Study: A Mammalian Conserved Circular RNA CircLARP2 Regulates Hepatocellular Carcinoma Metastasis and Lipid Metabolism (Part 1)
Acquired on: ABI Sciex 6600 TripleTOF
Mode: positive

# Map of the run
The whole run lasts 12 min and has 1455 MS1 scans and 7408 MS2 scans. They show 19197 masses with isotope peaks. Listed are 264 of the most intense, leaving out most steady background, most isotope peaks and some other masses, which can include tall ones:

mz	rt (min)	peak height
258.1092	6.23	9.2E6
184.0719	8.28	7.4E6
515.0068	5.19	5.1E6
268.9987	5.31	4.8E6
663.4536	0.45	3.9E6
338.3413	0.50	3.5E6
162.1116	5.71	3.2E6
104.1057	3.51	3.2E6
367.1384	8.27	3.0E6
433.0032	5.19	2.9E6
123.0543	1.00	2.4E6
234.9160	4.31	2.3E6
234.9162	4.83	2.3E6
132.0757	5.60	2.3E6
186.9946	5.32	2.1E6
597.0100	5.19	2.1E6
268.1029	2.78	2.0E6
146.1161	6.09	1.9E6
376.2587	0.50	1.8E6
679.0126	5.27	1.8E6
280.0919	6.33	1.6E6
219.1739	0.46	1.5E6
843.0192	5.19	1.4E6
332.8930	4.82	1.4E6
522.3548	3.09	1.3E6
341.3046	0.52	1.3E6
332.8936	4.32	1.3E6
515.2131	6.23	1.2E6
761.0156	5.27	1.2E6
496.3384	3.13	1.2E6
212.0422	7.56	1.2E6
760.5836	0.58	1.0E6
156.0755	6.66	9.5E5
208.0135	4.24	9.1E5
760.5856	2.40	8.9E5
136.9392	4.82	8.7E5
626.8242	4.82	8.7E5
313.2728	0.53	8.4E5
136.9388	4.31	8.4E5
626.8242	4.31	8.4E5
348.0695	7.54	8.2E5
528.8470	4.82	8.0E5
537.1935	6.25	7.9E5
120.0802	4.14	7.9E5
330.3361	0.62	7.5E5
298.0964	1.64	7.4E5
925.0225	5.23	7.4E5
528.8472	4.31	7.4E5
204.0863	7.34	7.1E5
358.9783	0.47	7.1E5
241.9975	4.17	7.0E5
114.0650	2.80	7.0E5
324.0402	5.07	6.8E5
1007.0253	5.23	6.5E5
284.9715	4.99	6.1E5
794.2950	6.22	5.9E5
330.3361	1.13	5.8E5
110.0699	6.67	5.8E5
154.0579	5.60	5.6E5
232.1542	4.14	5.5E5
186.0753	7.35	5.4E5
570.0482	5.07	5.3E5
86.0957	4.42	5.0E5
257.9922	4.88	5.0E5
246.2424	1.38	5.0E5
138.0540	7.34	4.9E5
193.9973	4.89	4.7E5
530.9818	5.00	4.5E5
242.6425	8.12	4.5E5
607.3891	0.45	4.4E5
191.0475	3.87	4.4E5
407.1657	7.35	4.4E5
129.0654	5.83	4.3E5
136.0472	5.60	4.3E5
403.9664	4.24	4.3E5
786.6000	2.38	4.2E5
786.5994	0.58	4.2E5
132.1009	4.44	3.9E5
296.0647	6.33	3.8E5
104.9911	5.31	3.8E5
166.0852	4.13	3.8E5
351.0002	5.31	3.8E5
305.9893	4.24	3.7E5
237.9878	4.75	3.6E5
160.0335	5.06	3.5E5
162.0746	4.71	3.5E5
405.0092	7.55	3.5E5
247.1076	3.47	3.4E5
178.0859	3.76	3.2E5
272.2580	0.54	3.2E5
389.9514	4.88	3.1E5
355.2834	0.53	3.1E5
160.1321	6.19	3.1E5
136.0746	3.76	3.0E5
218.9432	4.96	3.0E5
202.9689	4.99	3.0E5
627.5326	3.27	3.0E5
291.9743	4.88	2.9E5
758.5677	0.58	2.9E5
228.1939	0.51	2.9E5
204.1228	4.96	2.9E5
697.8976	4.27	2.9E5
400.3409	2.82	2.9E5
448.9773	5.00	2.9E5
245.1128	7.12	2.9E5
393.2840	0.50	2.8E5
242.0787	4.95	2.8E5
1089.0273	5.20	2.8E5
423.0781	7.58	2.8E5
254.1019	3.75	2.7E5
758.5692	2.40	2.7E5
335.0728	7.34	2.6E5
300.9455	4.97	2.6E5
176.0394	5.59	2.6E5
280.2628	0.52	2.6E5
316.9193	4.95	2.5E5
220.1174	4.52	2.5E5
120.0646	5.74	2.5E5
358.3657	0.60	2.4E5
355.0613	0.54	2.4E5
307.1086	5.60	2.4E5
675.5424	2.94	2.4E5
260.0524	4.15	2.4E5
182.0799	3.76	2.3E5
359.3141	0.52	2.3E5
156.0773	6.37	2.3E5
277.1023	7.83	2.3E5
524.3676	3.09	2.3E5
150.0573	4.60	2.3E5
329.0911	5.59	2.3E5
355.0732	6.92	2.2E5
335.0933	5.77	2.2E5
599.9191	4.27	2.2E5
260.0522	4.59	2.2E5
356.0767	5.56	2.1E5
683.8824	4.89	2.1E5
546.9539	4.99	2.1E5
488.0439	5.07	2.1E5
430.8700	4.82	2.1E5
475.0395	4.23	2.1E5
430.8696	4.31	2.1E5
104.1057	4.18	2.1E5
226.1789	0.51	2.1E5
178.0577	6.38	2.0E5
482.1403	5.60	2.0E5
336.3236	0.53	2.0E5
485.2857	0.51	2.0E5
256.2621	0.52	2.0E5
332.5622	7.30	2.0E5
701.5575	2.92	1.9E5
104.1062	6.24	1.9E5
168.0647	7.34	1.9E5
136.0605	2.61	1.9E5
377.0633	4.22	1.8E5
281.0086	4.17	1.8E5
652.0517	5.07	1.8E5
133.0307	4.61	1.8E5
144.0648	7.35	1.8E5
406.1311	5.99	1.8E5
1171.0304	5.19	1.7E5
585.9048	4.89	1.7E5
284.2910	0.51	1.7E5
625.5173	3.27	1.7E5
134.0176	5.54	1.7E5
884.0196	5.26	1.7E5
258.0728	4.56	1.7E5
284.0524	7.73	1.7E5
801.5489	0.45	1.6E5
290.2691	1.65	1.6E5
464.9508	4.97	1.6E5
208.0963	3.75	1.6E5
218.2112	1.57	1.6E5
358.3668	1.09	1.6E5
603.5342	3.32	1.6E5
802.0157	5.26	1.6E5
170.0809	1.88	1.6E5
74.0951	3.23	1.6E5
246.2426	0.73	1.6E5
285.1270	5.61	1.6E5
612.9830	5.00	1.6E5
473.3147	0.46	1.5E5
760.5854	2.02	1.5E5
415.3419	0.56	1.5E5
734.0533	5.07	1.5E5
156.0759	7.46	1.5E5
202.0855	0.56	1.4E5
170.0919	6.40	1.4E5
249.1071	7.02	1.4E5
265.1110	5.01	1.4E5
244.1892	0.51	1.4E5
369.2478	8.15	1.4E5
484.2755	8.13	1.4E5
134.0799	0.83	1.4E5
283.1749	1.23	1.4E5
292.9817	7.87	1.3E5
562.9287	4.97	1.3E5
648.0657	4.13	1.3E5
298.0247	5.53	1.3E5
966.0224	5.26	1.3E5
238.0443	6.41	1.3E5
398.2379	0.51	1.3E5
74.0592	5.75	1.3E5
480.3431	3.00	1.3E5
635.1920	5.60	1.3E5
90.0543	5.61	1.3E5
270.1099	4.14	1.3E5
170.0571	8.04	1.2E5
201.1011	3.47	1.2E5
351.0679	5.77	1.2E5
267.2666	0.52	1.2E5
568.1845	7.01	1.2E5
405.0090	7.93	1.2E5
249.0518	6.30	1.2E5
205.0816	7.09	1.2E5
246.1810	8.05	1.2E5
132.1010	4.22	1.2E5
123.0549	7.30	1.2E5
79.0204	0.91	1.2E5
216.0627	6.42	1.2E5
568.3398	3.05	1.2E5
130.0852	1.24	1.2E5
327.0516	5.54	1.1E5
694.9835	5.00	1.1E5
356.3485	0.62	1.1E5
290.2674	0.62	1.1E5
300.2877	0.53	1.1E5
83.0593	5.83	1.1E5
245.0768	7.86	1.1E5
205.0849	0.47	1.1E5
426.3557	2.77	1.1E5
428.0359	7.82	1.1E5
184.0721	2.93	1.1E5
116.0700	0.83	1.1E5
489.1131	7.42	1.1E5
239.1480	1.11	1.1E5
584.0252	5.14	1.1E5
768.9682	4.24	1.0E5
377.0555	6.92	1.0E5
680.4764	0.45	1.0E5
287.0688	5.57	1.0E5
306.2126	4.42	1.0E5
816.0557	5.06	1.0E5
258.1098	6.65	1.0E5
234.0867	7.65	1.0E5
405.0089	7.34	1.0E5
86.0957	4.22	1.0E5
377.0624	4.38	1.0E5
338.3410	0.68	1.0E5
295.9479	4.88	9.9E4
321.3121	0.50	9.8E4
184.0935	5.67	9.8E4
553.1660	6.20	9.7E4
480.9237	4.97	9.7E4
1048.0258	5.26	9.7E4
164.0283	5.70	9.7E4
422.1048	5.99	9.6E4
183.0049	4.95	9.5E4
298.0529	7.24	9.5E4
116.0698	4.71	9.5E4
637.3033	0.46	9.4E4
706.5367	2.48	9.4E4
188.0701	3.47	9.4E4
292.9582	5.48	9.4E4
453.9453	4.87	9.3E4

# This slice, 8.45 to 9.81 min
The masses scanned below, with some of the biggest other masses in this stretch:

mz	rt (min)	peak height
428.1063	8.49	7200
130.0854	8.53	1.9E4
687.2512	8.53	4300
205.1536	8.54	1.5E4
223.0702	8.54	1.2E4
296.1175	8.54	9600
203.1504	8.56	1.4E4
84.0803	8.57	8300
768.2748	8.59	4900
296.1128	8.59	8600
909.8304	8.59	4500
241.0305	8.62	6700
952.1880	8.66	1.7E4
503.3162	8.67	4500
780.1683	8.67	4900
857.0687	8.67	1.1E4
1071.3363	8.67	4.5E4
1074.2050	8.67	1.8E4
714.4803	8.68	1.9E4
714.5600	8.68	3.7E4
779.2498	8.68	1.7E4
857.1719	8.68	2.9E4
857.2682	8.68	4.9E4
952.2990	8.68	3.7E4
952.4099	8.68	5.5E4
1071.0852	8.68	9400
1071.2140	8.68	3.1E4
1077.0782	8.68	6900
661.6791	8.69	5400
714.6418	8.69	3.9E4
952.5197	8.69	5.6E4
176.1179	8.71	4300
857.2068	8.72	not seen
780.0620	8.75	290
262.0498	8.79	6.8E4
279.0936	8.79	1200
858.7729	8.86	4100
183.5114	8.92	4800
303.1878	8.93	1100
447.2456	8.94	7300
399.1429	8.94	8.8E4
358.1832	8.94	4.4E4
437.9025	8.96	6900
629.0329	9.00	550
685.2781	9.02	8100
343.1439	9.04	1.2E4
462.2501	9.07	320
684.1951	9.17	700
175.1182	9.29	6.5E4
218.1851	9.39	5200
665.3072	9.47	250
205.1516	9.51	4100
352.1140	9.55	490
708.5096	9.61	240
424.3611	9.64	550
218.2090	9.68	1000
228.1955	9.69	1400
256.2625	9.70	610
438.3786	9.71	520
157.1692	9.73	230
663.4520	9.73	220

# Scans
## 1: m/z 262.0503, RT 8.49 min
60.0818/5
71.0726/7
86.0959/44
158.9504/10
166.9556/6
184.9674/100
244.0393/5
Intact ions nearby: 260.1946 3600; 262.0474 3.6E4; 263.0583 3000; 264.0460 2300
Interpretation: Small ions: 60.0818 C3H10N+. Candidate ion formulas, none certain: C11H13NNaO3S+, score 0.19. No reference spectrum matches.

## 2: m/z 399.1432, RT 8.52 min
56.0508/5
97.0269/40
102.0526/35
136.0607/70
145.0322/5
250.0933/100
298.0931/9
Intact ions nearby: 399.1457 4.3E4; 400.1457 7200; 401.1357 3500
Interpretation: Level 2: S-adenosyl-L-methionine | C15H22N6O5S | [M+H]+ | C[S+](CCC(N)C(=O)[O-])CC1OC(n2cnc3c(N)ncnc32)C(O)C1O Stereochemistry is not determined.
Peaks:
  56.0508 = C3H6N+
  145.0322 = C6H9O2S+
  250.0933 = C10H12N5O3+ from *CC1OC(n2cnc3c(N)ncnc32)C(O)C1O
  298.0931 = C14H12N5O3+

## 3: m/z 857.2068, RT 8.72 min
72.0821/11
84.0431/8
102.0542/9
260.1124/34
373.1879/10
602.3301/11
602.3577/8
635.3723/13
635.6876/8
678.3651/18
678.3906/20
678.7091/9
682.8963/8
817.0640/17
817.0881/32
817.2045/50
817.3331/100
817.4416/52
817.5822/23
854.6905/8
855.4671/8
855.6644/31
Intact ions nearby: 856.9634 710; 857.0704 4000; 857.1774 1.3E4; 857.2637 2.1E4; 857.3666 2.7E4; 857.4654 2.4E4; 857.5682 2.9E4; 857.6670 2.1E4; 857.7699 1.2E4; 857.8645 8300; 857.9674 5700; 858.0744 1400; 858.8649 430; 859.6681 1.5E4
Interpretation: Small ions: 102.0542 C4H8NO2+, 72.0821 C4H10N+. Formula: undetermined. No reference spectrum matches.

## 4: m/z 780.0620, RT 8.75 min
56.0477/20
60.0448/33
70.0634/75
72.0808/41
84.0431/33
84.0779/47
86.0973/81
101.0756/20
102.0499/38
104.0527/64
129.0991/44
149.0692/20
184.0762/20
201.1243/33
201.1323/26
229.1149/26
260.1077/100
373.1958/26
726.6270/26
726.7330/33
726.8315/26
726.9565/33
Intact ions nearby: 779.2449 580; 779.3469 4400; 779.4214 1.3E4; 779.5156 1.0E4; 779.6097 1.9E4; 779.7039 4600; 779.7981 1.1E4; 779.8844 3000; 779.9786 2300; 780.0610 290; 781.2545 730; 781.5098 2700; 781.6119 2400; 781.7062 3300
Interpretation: Small ions: 86.0973 C5H12N+, 72.0808 C4H10N+, 60.0448 C2H6NO+. Formula: undetermined. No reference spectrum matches. The spectrum may be mixed.

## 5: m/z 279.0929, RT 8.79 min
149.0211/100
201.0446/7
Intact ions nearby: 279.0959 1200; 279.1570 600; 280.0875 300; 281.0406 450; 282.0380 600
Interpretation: Composition C18H16OP+; not identified further. Much of the strong signal is not assigned to this ion.

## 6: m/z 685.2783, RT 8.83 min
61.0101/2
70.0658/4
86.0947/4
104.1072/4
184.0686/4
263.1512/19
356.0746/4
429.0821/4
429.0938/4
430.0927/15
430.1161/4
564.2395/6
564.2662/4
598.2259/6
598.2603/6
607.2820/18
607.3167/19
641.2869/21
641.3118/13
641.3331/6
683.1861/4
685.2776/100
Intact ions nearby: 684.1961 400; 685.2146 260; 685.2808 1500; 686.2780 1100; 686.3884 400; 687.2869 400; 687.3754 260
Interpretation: Precursor loses CO2 to 641.2869. Small ions: 104.1072 C5H14NO+, 70.0658 C4H8N+. Possible markers: 104.1072 (choline), 70.0658 (proline immonium). Formula: undetermined. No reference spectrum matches.

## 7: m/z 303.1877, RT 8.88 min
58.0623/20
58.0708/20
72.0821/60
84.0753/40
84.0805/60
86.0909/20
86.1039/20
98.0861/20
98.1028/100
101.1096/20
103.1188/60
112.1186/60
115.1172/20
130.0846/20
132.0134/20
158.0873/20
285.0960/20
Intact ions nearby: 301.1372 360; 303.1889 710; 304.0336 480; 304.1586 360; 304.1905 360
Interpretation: Small ions: 84.0805 C5H10N+, 72.0821 C4H10N+. Possible markers: 84.0805 (lysine or pipecolate immonium). Formula: undetermined. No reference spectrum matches.

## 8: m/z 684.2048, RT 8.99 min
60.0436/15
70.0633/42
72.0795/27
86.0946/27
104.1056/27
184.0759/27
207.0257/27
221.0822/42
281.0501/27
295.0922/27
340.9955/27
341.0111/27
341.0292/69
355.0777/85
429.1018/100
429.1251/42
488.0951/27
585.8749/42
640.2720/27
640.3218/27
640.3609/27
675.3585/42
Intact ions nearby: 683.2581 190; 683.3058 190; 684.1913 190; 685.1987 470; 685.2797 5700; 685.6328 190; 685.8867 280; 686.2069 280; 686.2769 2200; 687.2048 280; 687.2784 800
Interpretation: Small ions: 104.1056 C5H14NO+, 72.0795 C4H10N+, 60.0436 C2H6NO+. Possible markers: 104.1056 (choline). Formula: undetermined. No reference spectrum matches.

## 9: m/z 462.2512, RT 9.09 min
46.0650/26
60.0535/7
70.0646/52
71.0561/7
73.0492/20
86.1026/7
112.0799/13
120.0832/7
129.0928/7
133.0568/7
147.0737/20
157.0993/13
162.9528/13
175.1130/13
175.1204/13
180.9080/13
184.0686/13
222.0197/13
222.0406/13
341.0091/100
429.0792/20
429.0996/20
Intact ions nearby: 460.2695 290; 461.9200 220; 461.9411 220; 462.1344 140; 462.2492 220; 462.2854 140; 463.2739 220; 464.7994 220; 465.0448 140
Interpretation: Small ions: 70.0646 C4H8N+, 46.0650 C2H8N+. Possible markers: 70.0646 (proline immonium). Formula: undetermined. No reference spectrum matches. The spectrum may be mixed.

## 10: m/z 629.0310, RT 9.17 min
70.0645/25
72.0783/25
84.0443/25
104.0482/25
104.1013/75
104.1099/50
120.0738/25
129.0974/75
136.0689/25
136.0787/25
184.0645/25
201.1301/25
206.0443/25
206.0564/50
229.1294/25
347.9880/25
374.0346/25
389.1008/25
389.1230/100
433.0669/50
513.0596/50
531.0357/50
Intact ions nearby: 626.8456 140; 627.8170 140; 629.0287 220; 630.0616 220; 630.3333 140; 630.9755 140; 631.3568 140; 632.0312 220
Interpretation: Small ions: 84.0443 C4H6NO+, 70.0645 C4H8N+. Possible markers: 84.0443 (glutamate or glutamine fragment), 70.0645 (proline immonium). Formula: undetermined. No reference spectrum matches.

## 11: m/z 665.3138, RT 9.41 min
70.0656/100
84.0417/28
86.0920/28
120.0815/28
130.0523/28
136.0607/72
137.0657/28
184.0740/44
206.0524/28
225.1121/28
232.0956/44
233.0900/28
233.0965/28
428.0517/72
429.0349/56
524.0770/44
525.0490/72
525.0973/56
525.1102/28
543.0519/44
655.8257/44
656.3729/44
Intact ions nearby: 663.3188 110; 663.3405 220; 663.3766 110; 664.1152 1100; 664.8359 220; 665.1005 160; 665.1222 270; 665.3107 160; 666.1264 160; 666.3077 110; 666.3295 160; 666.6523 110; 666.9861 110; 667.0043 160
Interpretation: Small ions: 120.0815 C8H10N+, 70.0656 C4H8N+. Possible markers: 120.0815 (phenylalanine immonium), 70.0656 (proline immonium). Formula: undetermined. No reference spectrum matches. The spectrum may be mixed.

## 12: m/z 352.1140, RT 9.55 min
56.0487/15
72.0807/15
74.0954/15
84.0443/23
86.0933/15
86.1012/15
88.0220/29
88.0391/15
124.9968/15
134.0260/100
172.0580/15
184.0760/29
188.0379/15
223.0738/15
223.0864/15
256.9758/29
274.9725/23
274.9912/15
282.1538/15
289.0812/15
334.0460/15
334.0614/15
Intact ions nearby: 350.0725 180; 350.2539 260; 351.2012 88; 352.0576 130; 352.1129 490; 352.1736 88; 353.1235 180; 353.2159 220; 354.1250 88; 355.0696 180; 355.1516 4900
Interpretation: Precursor loses C5H7NO3 to 223.0738. Candidate ion formulas, none certain: C16H19FN3O3S+, score 0.83. If right, neutral C16H18FN3O3S, [M+H]+. Under C16H19FN3O3S+: assigned ions: 289.0812 C15H14FN2OS+, 223.0738 C15H11O2+, 188.0379 C7H10NO3S+, 172.0580 C8H11FNS+, 134.0260 C4H8NO2S+, 124.9968 C4HN2O3+, 88.0391 C3H6NO2+, 88.0220 C3H6NS+, 84.0443 C4H6NO+, 74.0954 C4H12N+, 72.0807 C4H10N+, 56.0487 C3H6N+. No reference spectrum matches.

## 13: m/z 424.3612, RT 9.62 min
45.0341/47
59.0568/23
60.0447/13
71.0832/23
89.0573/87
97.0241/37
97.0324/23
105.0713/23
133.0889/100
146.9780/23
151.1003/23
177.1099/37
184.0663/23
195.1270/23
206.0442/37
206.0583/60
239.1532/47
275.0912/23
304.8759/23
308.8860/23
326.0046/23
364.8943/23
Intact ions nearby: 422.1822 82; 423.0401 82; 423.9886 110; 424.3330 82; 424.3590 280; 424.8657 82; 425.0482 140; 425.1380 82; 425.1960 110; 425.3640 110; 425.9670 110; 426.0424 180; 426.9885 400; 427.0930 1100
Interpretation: Tentative composition C22H50NO6+. Much of the strong signal is not assigned to this ion. The spectrum may be mixed.

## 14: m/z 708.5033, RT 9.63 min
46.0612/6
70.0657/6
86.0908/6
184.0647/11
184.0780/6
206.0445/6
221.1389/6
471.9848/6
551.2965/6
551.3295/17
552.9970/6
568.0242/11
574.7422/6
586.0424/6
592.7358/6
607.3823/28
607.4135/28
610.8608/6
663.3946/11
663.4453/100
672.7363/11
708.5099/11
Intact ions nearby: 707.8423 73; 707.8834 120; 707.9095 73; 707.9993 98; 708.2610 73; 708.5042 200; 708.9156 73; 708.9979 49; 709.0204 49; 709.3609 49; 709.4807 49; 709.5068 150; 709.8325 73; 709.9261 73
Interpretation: Precursor loses C2H7N to 663.4453. Small ions: 70.0657 C4H8N+. Formula: undetermined. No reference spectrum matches. The spectrum may be mixed.

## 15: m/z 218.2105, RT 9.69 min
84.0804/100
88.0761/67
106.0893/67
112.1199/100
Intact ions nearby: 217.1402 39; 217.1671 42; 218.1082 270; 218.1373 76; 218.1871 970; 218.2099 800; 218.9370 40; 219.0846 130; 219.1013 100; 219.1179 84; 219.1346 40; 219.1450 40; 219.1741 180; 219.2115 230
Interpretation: Composition C12H28NO2+; not identified further.
Peaks:
  84.0804 = C5H10N+
  88.0761 = C4H10NO+ (loss of C8H18O)

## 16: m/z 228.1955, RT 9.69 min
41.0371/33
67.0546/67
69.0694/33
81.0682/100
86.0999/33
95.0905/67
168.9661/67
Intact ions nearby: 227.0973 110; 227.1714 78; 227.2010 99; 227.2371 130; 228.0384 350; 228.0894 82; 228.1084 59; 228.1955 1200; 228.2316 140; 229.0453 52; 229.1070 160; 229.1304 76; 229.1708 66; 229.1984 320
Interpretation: Tentative composition C13H26NO2+. Much of the strong signal is not assigned to this ion.

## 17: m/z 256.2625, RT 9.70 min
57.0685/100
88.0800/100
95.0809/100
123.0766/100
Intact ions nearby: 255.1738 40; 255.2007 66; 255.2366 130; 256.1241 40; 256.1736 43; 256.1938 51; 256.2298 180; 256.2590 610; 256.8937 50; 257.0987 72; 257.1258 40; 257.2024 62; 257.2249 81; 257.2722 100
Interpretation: Composition C16H34NO+; not identified further. Much of the strong signal is not assigned to this ion.

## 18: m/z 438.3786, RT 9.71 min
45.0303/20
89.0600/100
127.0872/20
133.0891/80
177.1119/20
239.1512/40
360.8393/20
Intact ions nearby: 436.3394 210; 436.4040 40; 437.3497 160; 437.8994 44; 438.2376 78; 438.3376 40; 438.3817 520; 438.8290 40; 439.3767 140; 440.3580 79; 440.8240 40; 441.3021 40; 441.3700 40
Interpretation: Composition C23H52NO6+; not identified further.

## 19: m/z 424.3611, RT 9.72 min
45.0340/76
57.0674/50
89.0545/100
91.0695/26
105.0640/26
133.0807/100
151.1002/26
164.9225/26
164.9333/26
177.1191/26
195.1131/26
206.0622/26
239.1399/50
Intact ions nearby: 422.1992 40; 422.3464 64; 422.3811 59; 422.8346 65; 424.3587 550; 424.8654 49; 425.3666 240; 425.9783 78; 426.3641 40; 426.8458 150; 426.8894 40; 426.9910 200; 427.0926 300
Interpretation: Composition C22H50NO6+; not identified further. This scan alone may not settle the call. Much of the strong signal is not assigned to this ion.

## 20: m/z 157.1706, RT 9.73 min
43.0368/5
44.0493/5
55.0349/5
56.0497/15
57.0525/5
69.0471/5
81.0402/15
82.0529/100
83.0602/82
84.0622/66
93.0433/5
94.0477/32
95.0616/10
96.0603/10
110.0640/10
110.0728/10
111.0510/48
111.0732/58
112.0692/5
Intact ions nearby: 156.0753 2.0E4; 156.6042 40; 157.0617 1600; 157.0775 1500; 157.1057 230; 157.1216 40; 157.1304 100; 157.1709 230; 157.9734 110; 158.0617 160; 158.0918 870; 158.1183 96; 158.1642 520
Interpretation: Small ions: 56.0497 C3H6N+, 44.0493 C2H6N+. Formula: undetermined. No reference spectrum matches. The spectrum may be mixed.

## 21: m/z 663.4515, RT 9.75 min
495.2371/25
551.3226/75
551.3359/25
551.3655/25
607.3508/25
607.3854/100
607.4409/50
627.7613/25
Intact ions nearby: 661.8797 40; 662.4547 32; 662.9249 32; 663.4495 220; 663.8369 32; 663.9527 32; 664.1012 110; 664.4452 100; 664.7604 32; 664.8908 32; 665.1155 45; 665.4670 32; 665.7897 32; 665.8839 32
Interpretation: [M+H]+ of C42H63O4P; a weak lead is Tris(2,4-di-tert-butylphenyl)phosphate, CC(C)(C)c1ccc(OP(=O)(Oc2ccc(C(C)(C)C)cc2C(C)(C)C)Oc2ccc(C(C)(C)C)cc2C(C)(C)C)c(C(C)(C)C)c1 or something close to it. This scan alone may not settle the call. The spectrum may be mixed.
Peaks:
  551.3226 = C34H48O4P+ (loss of C8H16)
  551.3655 = C35H52O3P+ (loss of C7H12O)
  607.3854 = C38H56O4P+ (loss of C4H8)
Chance of each structure for C42H63O4P [M+H]+:
  Tris(2,4-di-tert-butylphenyl)phosphate, CC(C)(C)c1ccc(OP(=O)(Oc2ccc(C(C)(C)C)cc2C(C)(C)C)Oc2ccc(C(C)(C)C)cc2C(C)(C)C)c(C(C)(C)C)c1 0.41
  none of these 0.59

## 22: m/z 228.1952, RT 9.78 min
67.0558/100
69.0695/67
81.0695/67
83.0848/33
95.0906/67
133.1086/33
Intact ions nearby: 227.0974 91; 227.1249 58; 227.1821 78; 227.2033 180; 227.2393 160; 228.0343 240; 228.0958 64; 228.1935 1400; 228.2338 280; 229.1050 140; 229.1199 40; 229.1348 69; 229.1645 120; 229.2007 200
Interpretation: Composition C13H26NO2+; not identified further.
Peaks:
  69.0695 = C5H9+ (loss of C8H17NO2)
  81.0695 = C6H9+ (loss of C7H17NO2)
  83.0848 = C6H11+ (loss of C7H15NO2)

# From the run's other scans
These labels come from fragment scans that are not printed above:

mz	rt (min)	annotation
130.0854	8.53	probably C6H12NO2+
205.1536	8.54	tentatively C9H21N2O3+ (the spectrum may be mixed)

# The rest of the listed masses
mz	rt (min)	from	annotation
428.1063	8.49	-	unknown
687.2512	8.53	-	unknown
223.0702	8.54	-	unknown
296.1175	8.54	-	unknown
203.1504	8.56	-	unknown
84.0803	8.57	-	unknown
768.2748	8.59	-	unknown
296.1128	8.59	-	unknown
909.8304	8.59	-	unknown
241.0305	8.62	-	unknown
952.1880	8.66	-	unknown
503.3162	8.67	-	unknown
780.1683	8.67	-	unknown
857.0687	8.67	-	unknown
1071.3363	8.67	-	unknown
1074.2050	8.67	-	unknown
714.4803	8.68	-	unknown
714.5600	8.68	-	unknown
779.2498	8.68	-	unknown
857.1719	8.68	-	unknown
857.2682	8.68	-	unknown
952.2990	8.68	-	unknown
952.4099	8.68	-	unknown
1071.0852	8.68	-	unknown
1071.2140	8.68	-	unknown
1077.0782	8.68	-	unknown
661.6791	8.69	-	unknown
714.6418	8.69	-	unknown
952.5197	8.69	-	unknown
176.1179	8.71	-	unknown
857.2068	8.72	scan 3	unknown
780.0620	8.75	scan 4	unknown
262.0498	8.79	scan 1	unknown
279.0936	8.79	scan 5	probably C18H16OP+ (the spectrum may be mixed)
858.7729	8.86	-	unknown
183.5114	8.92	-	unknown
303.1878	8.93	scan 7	unknown
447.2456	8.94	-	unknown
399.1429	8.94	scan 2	putatively S-adenosyl-L-methionine, C15H22N6O5S [M+H]+
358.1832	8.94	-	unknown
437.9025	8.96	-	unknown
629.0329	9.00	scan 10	unknown
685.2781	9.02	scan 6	unknown
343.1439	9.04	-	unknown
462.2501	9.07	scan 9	unknown
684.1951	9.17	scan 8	unknown
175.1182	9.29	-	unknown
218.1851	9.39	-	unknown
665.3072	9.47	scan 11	unknown
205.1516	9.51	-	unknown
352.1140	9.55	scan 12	unknown
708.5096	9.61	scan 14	unknown
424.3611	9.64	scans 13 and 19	tentatively C22H50NO6+ (the spectrum may be mixed)
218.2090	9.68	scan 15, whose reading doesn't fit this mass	unknown
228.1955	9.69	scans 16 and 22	tentatively C13H26NO2+ (the spectrum may be mixed)
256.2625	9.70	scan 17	probably C16H34NO+ (the spectrum may be mixed)
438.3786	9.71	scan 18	C23H52NO6+
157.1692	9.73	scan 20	unknown
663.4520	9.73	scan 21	tentatively Tris(2,4-di-tert-butylphenyl)phosphate or an isomer, C42H63O4P [M+H]+ (the spectrum may be mixed), usually a lab contaminant